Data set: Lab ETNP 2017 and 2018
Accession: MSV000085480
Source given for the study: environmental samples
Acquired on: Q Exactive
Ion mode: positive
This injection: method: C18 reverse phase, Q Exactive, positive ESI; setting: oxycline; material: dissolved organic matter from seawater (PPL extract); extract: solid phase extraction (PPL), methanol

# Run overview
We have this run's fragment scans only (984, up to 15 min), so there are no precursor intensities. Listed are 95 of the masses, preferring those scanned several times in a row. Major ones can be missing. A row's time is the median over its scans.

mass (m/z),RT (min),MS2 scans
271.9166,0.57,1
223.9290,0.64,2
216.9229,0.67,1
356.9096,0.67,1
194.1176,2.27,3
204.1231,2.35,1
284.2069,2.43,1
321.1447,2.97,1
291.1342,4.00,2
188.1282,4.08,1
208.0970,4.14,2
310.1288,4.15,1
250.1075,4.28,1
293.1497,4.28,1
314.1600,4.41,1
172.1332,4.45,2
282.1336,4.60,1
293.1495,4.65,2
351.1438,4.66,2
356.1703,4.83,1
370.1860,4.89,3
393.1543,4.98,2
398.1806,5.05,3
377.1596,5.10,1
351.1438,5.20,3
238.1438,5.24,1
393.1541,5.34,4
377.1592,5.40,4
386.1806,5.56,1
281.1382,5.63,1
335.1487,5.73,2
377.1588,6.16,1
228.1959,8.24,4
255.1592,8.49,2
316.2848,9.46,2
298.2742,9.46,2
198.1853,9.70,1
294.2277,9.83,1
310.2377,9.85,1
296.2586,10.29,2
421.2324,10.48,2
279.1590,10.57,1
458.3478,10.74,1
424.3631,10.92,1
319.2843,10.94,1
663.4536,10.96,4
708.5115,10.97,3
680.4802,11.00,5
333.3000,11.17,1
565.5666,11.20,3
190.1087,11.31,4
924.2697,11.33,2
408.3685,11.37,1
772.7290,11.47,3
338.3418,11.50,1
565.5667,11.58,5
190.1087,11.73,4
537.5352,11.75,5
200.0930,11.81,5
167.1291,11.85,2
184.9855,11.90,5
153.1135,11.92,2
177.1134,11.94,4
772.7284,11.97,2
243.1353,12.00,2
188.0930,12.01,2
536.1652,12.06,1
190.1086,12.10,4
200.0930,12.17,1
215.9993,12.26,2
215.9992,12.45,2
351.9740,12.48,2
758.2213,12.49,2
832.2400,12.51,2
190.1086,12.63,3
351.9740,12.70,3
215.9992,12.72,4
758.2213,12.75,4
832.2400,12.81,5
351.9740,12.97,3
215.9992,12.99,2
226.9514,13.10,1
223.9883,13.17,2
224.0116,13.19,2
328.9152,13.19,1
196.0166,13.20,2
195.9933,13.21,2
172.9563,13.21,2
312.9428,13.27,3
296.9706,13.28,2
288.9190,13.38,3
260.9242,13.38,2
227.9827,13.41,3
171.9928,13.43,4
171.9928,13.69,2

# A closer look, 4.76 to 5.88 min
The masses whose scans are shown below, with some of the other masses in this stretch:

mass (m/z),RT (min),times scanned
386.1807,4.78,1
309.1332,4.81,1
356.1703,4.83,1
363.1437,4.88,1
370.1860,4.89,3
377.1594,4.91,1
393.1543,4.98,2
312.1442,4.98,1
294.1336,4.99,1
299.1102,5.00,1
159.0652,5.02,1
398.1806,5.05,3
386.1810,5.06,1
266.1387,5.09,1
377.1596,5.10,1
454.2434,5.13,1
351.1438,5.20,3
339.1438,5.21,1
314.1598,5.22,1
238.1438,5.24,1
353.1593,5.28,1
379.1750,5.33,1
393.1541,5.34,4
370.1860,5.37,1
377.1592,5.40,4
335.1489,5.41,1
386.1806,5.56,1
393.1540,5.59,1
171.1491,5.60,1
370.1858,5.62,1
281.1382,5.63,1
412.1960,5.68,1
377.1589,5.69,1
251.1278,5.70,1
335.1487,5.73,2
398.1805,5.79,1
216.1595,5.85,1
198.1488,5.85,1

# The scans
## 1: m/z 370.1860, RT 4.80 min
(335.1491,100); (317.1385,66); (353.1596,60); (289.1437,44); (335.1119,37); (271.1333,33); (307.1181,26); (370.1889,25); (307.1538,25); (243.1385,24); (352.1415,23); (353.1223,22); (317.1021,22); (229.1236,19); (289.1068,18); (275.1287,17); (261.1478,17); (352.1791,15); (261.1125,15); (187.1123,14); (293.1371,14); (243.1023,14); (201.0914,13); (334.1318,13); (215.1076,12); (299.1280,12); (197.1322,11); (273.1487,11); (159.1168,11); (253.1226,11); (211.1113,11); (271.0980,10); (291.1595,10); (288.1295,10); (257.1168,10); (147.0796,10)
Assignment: Ion formula C18H28NO7+; adduct and structure open.
Peak assignments:
370.1889 = C18H28NO7+ precursor
353.1596 = C18H25O7+
335.1491 = C18H23O6+
317.1385 = C18H21O5+
307.1538 = C17H23O5+
307.1181 = C16H19O6+
299.1280 = C18H19O4+
291.1595 = C17H23O4+
289.1437 = C17H21O4+
289.1068 = C16H17O5+
275.1287 = C16H19O4+
273.1487 = C17H21O3+
271.1333 = C17H19O3+
261.1478 = C16H21O3+
261.1125 = C15H17O4+
257.1168 = C16H17O3+
253.1226 = C17H17O2+
243.1385 = C16H19O2+
243.1023 = C15H15O3+
211.1113 = C15H15O+
201.0914 = C13H13O2+
197.1322 = C15H17+
187.1123 = C13H15O+
159.1168 = C12H15+
147.0796 = C10H11O+

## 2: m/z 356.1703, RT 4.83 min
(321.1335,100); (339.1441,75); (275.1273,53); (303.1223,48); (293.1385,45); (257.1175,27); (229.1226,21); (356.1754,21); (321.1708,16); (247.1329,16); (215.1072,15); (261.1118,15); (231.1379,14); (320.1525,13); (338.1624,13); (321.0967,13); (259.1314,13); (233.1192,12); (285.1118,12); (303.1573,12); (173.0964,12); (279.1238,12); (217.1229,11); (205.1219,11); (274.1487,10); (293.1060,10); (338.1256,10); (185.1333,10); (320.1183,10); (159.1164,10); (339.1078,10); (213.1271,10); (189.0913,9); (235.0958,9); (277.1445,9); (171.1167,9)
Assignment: Ion formula C17H26NO7+; adduct and structure open.
Peak assignments:
339.1441 = C17H23O7+
321.1335 = C17H21O6+
303.1223 = C17H19O5+
293.1385 = C16H21O5+
285.1118 = C17H17O4+
279.1238 = C15H19O5+
277.1445 = C16H21O4+
275.1273 = C16H19O4+
261.1118 = C15H17O4+
257.1175 = C16H17O3+
247.1329 = C15H19O3+
235.0958 = C13H15O4+
231.1379 = C15H19O2+
229.1226 = C15H17O2+
217.1229 = C14H17O2+
215.1072 = C14H15O2+
213.1271 = C15H17O+
205.1219 = C13H17O2+
189.0913 = C12H13O2+
185.1333 = C14H17+
173.0964 = C12H13O+
171.1167 = C13H15+
159.1164 = C12H15+

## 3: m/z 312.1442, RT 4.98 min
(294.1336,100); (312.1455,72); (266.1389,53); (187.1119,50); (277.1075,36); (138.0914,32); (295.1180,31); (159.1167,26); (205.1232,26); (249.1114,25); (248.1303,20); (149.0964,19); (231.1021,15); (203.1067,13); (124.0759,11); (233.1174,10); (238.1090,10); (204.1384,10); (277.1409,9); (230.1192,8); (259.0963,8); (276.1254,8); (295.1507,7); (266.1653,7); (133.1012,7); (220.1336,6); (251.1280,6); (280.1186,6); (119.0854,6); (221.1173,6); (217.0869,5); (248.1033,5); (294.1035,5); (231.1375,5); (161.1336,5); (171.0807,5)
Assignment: Ion formula C15H22NO6+; adduct and structure open.
Peak assignments:
312.1455 = C15H22NO6+ precursor
295.1180 = C15H19O6+
294.1336 = C15H20NO5+
280.1186 = C14H18NO5+
277.1075 = C15H17O5+
266.1389 = C14H20NO4+
259.0963 = C15H15O4+
251.1280 = C14H19O4+
249.1114 = C14H17O4+
233.1174 = C14H17O3+
231.1021 = C14H15O3+
221.1173 = C13H17O3+
220.1336 = C13H18NO2+
217.0869 = C13H13O3+
205.1232 = C13H17O2+
204.1384 = C13H18NO+
203.1067 = C13H15O2+
187.1119 = C13H15O+
171.0807 = C12H11O+
159.1167 = C12H15+
149.0964 = C10H13O+
138.0914 = C8H12NO+
133.1012 = C10H13+
124.0759 = C7H10NO+
119.0854 = C9H11+

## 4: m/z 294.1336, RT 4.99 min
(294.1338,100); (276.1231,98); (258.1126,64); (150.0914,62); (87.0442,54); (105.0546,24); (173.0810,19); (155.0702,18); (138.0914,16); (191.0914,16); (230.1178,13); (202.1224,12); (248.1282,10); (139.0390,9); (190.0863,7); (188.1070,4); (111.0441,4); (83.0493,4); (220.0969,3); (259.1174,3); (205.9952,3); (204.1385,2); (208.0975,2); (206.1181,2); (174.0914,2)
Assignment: Ion formula C15H20NO5+; adduct and structure open.
Peak assignments:
294.1338 = C15H20NO5+ precursor
276.1231 = C15H18NO4+
258.1126 = C15H16NO3+
248.1282 = C14H18NO3+
230.1178 = C14H16NO2+
202.1224 = C13H16NO+
191.0914 = C8H15O5+
190.0863 = C11H12NO2+
188.1070 = C12H14NO+
173.0810 = C8H13O4+
155.0702 = C8H11O3+
150.0914 = C9H12NO+
139.0390 = C7H7O3+
138.0914 = C8H12NO+
105.0546 = C4H9O3+
87.0442 = C4H7O2+

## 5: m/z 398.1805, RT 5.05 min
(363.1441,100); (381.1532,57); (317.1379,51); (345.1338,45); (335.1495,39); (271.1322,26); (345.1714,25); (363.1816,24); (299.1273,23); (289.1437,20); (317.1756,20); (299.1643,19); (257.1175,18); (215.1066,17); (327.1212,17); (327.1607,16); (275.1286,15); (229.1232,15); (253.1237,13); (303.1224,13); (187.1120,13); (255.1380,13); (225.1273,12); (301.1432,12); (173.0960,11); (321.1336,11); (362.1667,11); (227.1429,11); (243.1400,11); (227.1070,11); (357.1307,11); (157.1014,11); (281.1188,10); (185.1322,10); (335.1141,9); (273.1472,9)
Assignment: Ion C19H28NO8+, likely [M+NH4]+ of C19H24O8; structure open.
Peak assignments:
363.1441 = C19H23O7+
345.1338 = C19H21O6+
335.1495 = C18H23O6+
321.1336 = C17H21O6+
317.1379 = C18H21O5+
303.1224 = C17H19O5+
301.1432 = C18H21O4+
299.1273 = C18H19O4+
289.1437 = C17H21O4+
275.1286 = C16H19O4+
271.1322 = C17H19O3+
257.1175 = C16H17O3+
255.1380 = C17H19O2+
229.1232 = C15H17O2+
227.1429 = C16H19O+
225.1273 = C16H17O+
215.1066 = C14H15O2+
187.1120 = C13H15O+
185.1322 = C14H17+
173.0960 = C12H13O+
157.1014 = C12H13+

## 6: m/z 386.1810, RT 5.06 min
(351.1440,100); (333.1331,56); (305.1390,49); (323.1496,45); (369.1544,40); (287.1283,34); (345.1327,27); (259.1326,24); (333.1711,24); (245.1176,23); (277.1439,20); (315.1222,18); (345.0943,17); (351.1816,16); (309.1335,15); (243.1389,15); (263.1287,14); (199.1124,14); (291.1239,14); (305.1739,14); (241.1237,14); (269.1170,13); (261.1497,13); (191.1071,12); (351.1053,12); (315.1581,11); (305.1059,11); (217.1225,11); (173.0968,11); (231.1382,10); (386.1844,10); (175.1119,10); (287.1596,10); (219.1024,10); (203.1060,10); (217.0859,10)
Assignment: Ion C18H28NO8+, likely [M+NH4]+ of C18H24O8; structure open.
Peak assignments:
386.1844 = C18H28NO8+ precursor
369.1544 = C18H25O8+
351.1440 = C18H23O7+
333.1331 = C18H21O6+
323.1496 = C17H23O6+
315.1222 = C18H19O5+
309.1335 = C16H21O6+
305.1390 = C17H21O5+
287.1283 = C17H19O4+
277.1439 = C16H21O4+
269.1170 = C17H17O3+
263.1287 = C15H19O4+
259.1326 = C16H19O3+
245.1176 = C15H17O3+
243.1389 = C16H19O2+
231.1382 = C15H19O2+
219.1024 = C13H15O3+
217.1225 = C14H17O2+
203.1060 = C13H15O2+
199.1124 = C14H15O+
191.1071 = C12H15O2+
175.1119 = C12H15O+
173.0968 = C12H13O+

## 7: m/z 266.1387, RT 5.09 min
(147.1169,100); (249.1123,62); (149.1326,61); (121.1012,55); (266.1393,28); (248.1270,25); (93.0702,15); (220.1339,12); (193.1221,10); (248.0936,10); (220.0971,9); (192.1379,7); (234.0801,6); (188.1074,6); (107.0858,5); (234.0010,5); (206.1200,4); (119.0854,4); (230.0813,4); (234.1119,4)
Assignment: Ion formula C14H20NO4+; adduct and structure open.
Peak assignments:
266.1393 = C14H20NO4+ precursor
249.1123 = C14H17O4+
220.1339 = C13H18NO2+
220.0971 = C12H14NO3+
193.1221 = C12H17O2+
192.1379 = C12H18NO+
188.1074 = C12H14NO+
149.1326 = C11H17+
147.1169 = C11H15+
121.1012 = C9H13+
107.0858 = C8H11+
93.0702 = C7H9+

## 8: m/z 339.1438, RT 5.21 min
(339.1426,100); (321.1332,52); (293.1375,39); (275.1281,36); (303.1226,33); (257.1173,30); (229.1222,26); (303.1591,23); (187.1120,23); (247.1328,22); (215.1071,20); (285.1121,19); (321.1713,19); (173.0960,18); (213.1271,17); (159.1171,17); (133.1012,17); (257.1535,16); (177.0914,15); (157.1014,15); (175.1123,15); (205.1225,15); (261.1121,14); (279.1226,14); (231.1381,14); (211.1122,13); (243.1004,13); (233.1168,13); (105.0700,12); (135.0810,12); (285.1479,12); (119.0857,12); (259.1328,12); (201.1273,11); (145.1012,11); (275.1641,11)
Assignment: Ion C17H23O7+, likely [M+H]+ of C17H22O7; structure open.
Peak assignments:
339.1426 = C17H23O7+ precursor
321.1332 = C17H21O6+
303.1226 = C17H19O5+
285.1121 = C17H17O4+
279.1226 = C15H19O5+
275.1281 = C16H19O4+
261.1121 = C15H17O4+
259.1328 = C16H19O3+
257.1173 = C16H17O3+
247.1328 = C15H19O3+
233.1168 = C14H17O3+
231.1381 = C15H19O2+
229.1222 = C15H17O2+
215.1071 = C14H15O2+
213.1271 = C15H17O+
211.1122 = C15H15O+
205.1225 = C13H17O2+
201.1273 = C14H17O+
187.1120 = C13H15O+
177.0914 = C11H13O2+
175.1123 = C12H15O+
173.0960 = C12H13O+
159.1171 = C12H15+
157.1014 = C12H13+
145.1012 = C11H13+
135.0810 = C9H11O+
133.1012 = C10H13+
119.0857 = C9H11+
105.0700 = C8H9+

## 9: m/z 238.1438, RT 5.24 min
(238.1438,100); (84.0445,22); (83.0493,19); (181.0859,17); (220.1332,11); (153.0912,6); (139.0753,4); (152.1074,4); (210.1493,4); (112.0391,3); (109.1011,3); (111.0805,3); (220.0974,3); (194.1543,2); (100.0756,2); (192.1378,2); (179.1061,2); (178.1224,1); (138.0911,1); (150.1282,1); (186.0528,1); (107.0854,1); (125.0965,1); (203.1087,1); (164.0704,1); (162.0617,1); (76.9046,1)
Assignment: Ion C13H20NO3+, likely [M+H]+ of C13H19NO3; structure open.
Peak assignments:
238.1438 = C13H20NO3+ precursor
220.1332 = C13H18NO2+
210.1493 = C12H20NO2+
194.1543 = C12H20NO+
192.1378 = C12H18NO+
181.0859 = C10H13O3+
179.1061 = C11H15O2+
178.1224 = C11H16NO+
164.0704 = C9H10NO2+
153.0912 = C9H13O2+
152.1074 = C9H14NO+
150.1282 = C10H16N+
139.0753 = C8H11O2+
138.0911 = C8H12NO+
125.0965 = C8H13O+
112.0391 = C5H6NO2+
111.0805 = C7H11O+
109.1011 = C8H13+
107.0854 = C8H11+
100.0756 = C5H10NO+
84.0445 = C4H6NO+
83.0493 = C5H7O+

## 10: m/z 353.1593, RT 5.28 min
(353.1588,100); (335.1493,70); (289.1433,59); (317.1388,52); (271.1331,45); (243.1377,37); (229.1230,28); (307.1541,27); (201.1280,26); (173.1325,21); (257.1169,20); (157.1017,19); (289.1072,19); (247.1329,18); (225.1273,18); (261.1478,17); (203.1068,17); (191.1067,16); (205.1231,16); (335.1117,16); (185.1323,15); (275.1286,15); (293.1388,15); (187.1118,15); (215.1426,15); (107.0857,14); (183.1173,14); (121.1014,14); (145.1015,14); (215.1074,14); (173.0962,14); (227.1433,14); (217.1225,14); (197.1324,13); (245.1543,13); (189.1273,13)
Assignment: Ion C18H25O7+, likely [M+H]+ of C18H24O7; structure open.
Peak assignments:
353.1588 = C18H25O7+ precursor
335.1493 = C18H23O6+
317.1388 = C18H21O5+
307.1541 = C17H23O5+
293.1388 = C16H21O5+
289.1433 = C17H21O4+
289.1072 = C16H17O5+
275.1286 = C16H19O4+
271.1331 = C17H19O3+
261.1478 = C16H21O3+
257.1169 = C16H17O3+
247.1329 = C15H19O3+
245.1543 = C16H21O2+
243.1377 = C16H19O2+
229.1230 = C15H17O2+
227.1433 = C16H19O+
225.1273 = C16H17O+
217.1225 = C14H17O2+
215.1426 = C15H19O+
215.1074 = C14H15O2+
205.1231 = C13H17O2+
203.1068 = C13H15O2+
201.1280 = C14H17O+
197.1324 = C15H17+
191.1067 = C12H15O2+
189.1273 = C13H17O+
187.1118 = C13H15O+
185.1323 = C14H17+
183.1173 = C14H15+
173.1325 = C13H17+
173.0962 = C12H13O+
157.1017 = C12H13+
145.1015 = C11H13+
121.1014 = C9H13+
107.0857 = C8H11+

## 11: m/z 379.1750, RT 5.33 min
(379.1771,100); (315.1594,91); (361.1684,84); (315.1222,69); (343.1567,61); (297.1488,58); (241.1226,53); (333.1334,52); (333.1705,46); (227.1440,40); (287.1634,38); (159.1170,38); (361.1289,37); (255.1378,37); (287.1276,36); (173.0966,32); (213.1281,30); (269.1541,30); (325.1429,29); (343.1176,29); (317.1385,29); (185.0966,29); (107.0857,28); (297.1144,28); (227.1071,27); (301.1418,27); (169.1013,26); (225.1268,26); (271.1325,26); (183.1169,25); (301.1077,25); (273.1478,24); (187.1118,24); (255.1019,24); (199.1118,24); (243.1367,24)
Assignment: Ion C20H27O7+, likely [M+H]+ of C20H26O7; structure open.
Peak assignments:
379.1771 = C20H27O7+ precursor
333.1705 = C19H25O5+
333.1334 = C18H21O6+
325.1429 = C20H21O4+
317.1385 = C18H21O5+
315.1594 = C19H23O4+
315.1222 = C18H19O5+
301.1077 = C17H17O5+
297.1488 = C19H21O3+
287.1634 = C18H23O3+
287.1276 = C17H19O4+
273.1478 = C17H21O3+
271.1325 = C17H19O3+
269.1541 = C18H21O2+
255.1378 = C17H19O2+
241.1226 = C16H17O2+
227.1440 = C16H19O+
227.1071 = C15H15O2+
225.1268 = C16H17O+
213.1281 = C15H17O+
199.1118 = C14H15O+
187.1118 = C13H15O+
185.0966 = C13H13O+
183.1169 = C14H15+
173.0966 = C12H13O+
169.1013 = C13H13+
159.1170 = C12H15+
107.0857 = C8H11+

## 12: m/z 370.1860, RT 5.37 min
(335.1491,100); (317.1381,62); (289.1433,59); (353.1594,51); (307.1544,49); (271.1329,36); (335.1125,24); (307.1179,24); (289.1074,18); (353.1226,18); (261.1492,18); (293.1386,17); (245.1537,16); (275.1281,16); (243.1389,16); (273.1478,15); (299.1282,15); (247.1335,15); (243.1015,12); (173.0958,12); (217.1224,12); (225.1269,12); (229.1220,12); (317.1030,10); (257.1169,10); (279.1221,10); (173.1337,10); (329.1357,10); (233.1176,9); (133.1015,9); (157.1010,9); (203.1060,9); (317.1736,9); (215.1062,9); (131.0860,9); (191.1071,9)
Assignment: Ion C18H28NO7+, likely [M+NH4]+ of C18H24O7; structure open.
Peak assignments:
353.1594 = C18H25O7+
335.1491 = C18H23O6+
317.1381 = C18H21O5+
307.1544 = C17H23O5+
307.1179 = C16H19O6+
299.1282 = C18H19O4+
293.1386 = C16H21O5+
289.1433 = C17H21O4+
289.1074 = C16H17O5+
279.1221 = C15H19O5+
275.1281 = C16H19O4+
273.1478 = C17H21O3+
271.1329 = C17H19O3+
261.1492 = C16H21O3+
257.1169 = C16H17O3+
247.1335 = C15H19O3+
245.1537 = C16H21O2+
243.1389 = C16H19O2+
243.1015 = C15H15O3+
233.1176 = C14H17O3+
229.1220 = C15H17O2+
225.1269 = C16H17O+
217.1224 = C14H17O2+
203.1060 = C13H15O2+
191.1071 = C12H15O2+
173.0958 = C12H13O+
157.1010 = C12H13+
133.1015 = C10H13+
131.0860 = C10H11+

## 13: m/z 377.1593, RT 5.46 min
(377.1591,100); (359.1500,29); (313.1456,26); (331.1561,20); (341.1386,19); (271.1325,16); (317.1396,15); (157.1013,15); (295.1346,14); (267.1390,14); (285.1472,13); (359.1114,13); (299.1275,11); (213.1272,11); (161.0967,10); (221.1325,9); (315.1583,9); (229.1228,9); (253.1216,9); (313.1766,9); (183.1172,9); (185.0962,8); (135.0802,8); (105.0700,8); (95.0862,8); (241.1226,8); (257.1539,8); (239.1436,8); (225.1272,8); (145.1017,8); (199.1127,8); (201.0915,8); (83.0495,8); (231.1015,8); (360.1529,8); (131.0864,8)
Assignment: Ion formula C20H25O7+; adduct and structure open.
Peak assignments:
377.1591 = C20H25O7+ precursor
359.1500 = C20H23O6+
341.1386 = C20H21O5+
315.1583 = C19H23O4+
299.1275 = C18H19O4+
271.1325 = C17H19O3+
267.1390 = C18H19O2+
257.1539 = C17H21O2+
253.1216 = C17H17O2+
241.1226 = C16H17O2+
239.1436 = C17H19O+
231.1015 = C14H15O3+
229.1228 = C15H17O2+
225.1272 = C16H17O+
221.1325 = C17H17+
213.1272 = C15H17O+
201.0915 = C13H13O2+
199.1127 = C14H15O+
185.0962 = C13H13O+
183.1172 = C14H15+
161.0967 = C11H13O+
157.1013 = C12H13+
145.1017 = C11H13+
135.0802 = C9H11O+
131.0864 = C10H11+
105.0700 = C8H9+
95.0862 = C7H11+
83.0495 = C5H7O+

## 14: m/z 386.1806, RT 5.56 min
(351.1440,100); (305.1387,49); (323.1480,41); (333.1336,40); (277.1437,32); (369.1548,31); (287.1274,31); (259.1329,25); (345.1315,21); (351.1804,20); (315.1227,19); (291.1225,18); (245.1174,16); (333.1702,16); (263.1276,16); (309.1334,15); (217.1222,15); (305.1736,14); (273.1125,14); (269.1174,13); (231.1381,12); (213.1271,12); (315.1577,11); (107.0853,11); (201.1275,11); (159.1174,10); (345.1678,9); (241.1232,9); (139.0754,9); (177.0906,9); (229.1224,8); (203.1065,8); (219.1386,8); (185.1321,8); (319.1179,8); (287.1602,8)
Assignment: Ion C18H28NO8+, likely [M+NH4]+ of C18H24O8; structure open.
Peak assignments:
369.1548 = C18H25O8+
351.1440 = C18H23O7+
333.1336 = C18H21O6+
319.1179 = C17H19O6+
315.1227 = C18H19O5+
309.1334 = C16H21O6+
305.1387 = C17H21O5+
291.1225 = C16H19O5+
287.1274 = C17H19O4+
277.1437 = C16H21O4+
273.1125 = C16H17O4+
269.1174 = C17H17O3+
263.1276 = C15H19O4+
259.1329 = C16H19O3+
245.1174 = C15H17O3+
241.1232 = C16H17O2+
231.1381 = C15H19O2+
229.1224 = C15H17O2+
219.1386 = C14H19O2+
217.1222 = C14H17O2+
213.1271 = C15H17O+
203.1065 = C13H15O2+
201.1275 = C14H17O+
185.1321 = C14H17+
177.0906 = C11H13O2+
159.1174 = C12H15+
139.0754 = C8H11O2+
107.0853 = C8H11+

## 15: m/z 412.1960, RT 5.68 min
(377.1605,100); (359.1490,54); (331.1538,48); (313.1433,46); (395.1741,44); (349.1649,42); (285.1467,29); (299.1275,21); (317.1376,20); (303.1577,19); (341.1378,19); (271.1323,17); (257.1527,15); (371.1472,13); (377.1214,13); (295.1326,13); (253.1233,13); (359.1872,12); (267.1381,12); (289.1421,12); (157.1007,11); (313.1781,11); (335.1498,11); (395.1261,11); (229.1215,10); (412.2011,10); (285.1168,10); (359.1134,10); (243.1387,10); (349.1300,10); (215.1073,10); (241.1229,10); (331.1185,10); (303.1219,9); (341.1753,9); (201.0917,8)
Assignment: Ion C20H30NO8+, likely [M+NH4]+ of C20H26O8; structure open.
Peak assignments:
412.2011 = C20H30NO8+ precursor
377.1605 = C20H25O7+
359.1490 = C20H23O6+
349.1649 = C19H25O6+
341.1378 = C20H21O5+
335.1498 = C18H23O6+
331.1538 = C19H23O5+
331.1185 = C18H19O6+
317.1376 = C18H21O5+
313.1433 = C19H21O4+
299.1275 = C18H19O4+
295.1326 = C19H19O3+
271.1323 = C17H19O3+
267.1381 = C18H19O2+
253.1233 = C17H17O2+
243.1387 = C16H19O2+
229.1215 = C15H17O2+
215.1073 = C14H15O2+
201.0917 = C13H13O2+
157.1007 = C12H13+

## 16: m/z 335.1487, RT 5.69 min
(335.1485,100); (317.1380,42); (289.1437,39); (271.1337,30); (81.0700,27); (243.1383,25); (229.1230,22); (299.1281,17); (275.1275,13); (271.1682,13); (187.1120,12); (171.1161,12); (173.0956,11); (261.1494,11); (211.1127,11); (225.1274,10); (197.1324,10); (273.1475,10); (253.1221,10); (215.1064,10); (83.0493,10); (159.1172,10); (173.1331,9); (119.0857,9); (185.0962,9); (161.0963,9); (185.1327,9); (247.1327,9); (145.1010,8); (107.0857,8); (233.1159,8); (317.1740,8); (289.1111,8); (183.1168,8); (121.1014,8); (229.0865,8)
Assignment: Ion formula C18H23O6+; adduct and structure open.
Peak assignments:
335.1485 = C18H23O6+ precursor
317.1380 = C18H21O5+
299.1281 = C18H19O4+
289.1437 = C17H21O4+
275.1275 = C16H19O4+
271.1337 = C17H19O3+
261.1494 = C16H21O3+
253.1221 = C17H17O2+
247.1327 = C15H19O3+
243.1383 = C16H19O2+
229.1230 = C15H17O2+
229.0865 = C14H13O3+
225.1274 = C16H17O+
215.1064 = C14H15O2+
211.1127 = C15H15O+
197.1324 = C15H17+
187.1120 = C13H15O+
185.1327 = C14H17+
185.0962 = C13H13O+
183.1168 = C14H15+
173.1331 = C13H17+
173.0956 = C12H13O+
171.1161 = C13H15+
161.0963 = C11H13O+
159.1172 = C12H15+
145.1010 = C11H13+
121.1014 = C9H13+
119.0857 = C9H11+
107.0857 = C8H11+
83.0493 = C5H7O+
81.0700 = C6H9+

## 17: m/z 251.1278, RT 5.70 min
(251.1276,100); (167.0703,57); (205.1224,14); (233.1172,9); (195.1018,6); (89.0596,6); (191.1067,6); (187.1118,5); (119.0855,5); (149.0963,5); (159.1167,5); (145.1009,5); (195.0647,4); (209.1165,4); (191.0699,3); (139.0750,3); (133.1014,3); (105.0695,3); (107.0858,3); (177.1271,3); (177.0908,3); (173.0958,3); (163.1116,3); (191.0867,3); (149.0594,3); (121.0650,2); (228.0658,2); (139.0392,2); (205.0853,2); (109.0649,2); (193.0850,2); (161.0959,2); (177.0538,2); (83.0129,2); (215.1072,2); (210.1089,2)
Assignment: Ion C14H19O4+, likely [M+H]+ of C14H18O4; structure open.
Candidates for C14H18O4 [M+H]+, with the chance of each:
CC=C(C)C(=O)C(C)c1oc(=O)c(C)c(O)c1C (in silico), p=0.07
Phomapyrone G, COc1cc(C(C)=CC2(C)OC2C)oc(=O)c1C, p=0.05
something else, p=0.88
Peak assignments:
251.1276 = C14H19O4+ precursor
233.1172 = C14H17O3+
209.1165 = C12H17O3+
205.1224 = C13H17O2+
205.0853 = C12H13O3+
195.1018 = C11H15O3+
195.0647 = C10H11O4+
191.1067 = C12H15O2+
191.0699 = C11H11O3+
187.1118 = C13H15O+
177.1271 = C12H17O+
177.0908 = C11H13O2+
173.0958 = C12H13O+
167.0703 = C9H11O3+
163.1116 = C11H15O+
159.1167 = C12H15+
149.0963 = C10H13O+
149.0594 = C9H9O2+
145.1009 = C11H13+
139.0750 = C8H11O2+
139.0392 = C7H7O3+
133.1014 = C10H13+
121.0650 = C8H9O+
119.0855 = C9H11+
109.0649 = C7H9O+
107.0858 = C8H11+
105.0695 = C8H9+

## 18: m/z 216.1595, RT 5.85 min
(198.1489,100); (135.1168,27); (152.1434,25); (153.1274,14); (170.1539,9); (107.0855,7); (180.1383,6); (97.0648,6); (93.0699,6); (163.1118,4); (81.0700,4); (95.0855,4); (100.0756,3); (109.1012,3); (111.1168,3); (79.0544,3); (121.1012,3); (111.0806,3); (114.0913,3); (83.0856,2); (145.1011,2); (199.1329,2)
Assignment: Ion C11H22NO3+, likely [M+H]+ of C11H21NO3; structure open.
Candidates for C11H21NO3 [M+H]+, with the chance of each:
11-amino-11-oxoundecanoic acid, NC(=O)CCCCCCCCCC(=O)O (in silico), p=0.19
11-amino-2-oxoundecanoic acid, NCCCCCCCCCC(=O)C(=O)O, p=0.03
something else, p=0.78
Peak assignments:
198.1489 = C11H20NO2+
180.1383 = C11H18NO+
170.1539 = C10H20NO+
163.1118 = C11H15O+
153.1274 = C10H17O+
152.1434 = C10H18N+
135.1168 = C10H15+
107.0855 = C8H11+
97.0648 = C6H9O+
93.0699 = C7H9+
81.0700 = C6H9+

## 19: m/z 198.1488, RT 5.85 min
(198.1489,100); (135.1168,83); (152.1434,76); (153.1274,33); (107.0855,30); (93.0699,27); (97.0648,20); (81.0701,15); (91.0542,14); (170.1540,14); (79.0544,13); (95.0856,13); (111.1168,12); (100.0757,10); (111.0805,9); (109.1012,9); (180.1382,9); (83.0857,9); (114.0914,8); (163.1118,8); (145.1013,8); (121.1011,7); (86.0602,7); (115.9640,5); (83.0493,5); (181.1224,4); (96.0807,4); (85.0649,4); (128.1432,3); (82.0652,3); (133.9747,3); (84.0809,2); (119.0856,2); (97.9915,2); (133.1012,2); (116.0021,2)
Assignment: Comes out with scan 18, and the two masses fit one molecule, C11H21NO3, as [M+H]+ there and [M+H-H2O]+ here. The ion is then C11H20NO2+.
Peak assignments:
198.1489 = C11H20NO2+ precursor
181.1224 = C11H17O2+
180.1382 = C11H18NO+
170.1540 = C10H20NO+
163.1118 = C11H15O+
153.1274 = C10H17O+
152.1434 = C10H18N+
145.1013 = C11H13+
135.1168 = C10H15+
121.1011 = C9H13+
114.0914 = C6H12NO+
111.1168 = C8H15+
111.0805 = C7H11O+
109.1012 = C8H13+
107.0855 = C8H11+
100.0757 = C5H10NO+
97.0648 = C6H9O+
96.0807 = C6H10N+
95.0856 = C7H11+
93.0699 = C7H9+
91.0542 = C7H7+
86.0602 = C4H8NO+
85.0649 = C5H9O+
83.0857 = C6H11+
83.0493 = C5H7O+
81.0701 = C6H9+
79.0544 = C6H7+

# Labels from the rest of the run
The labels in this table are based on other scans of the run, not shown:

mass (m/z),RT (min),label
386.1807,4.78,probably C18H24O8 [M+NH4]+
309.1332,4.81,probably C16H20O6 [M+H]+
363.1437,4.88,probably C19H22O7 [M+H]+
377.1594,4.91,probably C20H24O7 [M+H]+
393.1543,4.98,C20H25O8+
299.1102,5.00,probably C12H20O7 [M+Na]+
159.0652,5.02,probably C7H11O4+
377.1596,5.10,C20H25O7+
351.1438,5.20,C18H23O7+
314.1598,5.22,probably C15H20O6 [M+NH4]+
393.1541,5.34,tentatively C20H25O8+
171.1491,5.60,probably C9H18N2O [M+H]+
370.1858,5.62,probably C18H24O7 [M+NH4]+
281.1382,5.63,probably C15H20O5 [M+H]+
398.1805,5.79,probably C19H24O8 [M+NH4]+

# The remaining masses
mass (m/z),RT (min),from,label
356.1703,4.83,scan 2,C17H26NO7+
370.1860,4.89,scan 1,C18H28NO7+
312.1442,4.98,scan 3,C15H22NO6+
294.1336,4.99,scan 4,C15H20NO5+
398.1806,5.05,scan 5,probably C19H24O8 [M+NH4]+
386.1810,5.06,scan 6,probably C18H24O8 [M+NH4]+
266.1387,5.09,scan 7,C14H20NO4+
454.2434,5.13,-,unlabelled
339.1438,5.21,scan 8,probably C17H22O7 [M+H]+
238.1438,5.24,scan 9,probably C13H19NO3 [M+H]+
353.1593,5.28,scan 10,probably C18H24O7 [M+H]+
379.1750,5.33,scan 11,probably C20H26O7 [M+H]+
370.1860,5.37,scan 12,probably C18H24O7 [M+NH4]+
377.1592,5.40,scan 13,C20H25O7+
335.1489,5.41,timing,probably [M+H-H2O]+ of the molecule that gives 370.1860 (C18H24O7)
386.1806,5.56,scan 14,probably C18H24O8 [M+NH4]+
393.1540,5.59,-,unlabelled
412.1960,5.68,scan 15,probably C20H26O8 [M+NH4]+
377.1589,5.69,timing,probably [M+H-H2O]+ of the molecule that gives 412.1960 (C20H26O8)
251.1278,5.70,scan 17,probably C14H18O4 [M+H]+
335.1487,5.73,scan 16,C18H23O6+
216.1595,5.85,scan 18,probably C11H21NO3 [M+H]+
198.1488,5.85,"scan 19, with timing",probably [M+H-H2O]+ of the molecule that gives 216.1595 (C11H21NO3)

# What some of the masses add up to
- At 5.37 min, 2 masses probably come from one molecule, C18H24O7: 370.1860 [M+NH4]+ and 335.1489 [M+H-H2O]+.
- At 5.68 min, 2 masses probably come from one molecule, C20H26O8: 412.1960 [M+NH4]+ and 377.1589 [M+H-H2O]+.
- At 5.85 min, 2 masses probably come from one molecule, C11H21NO3: 216.1595 [M+H]+ and 198.1488 [M+H-H2O]+.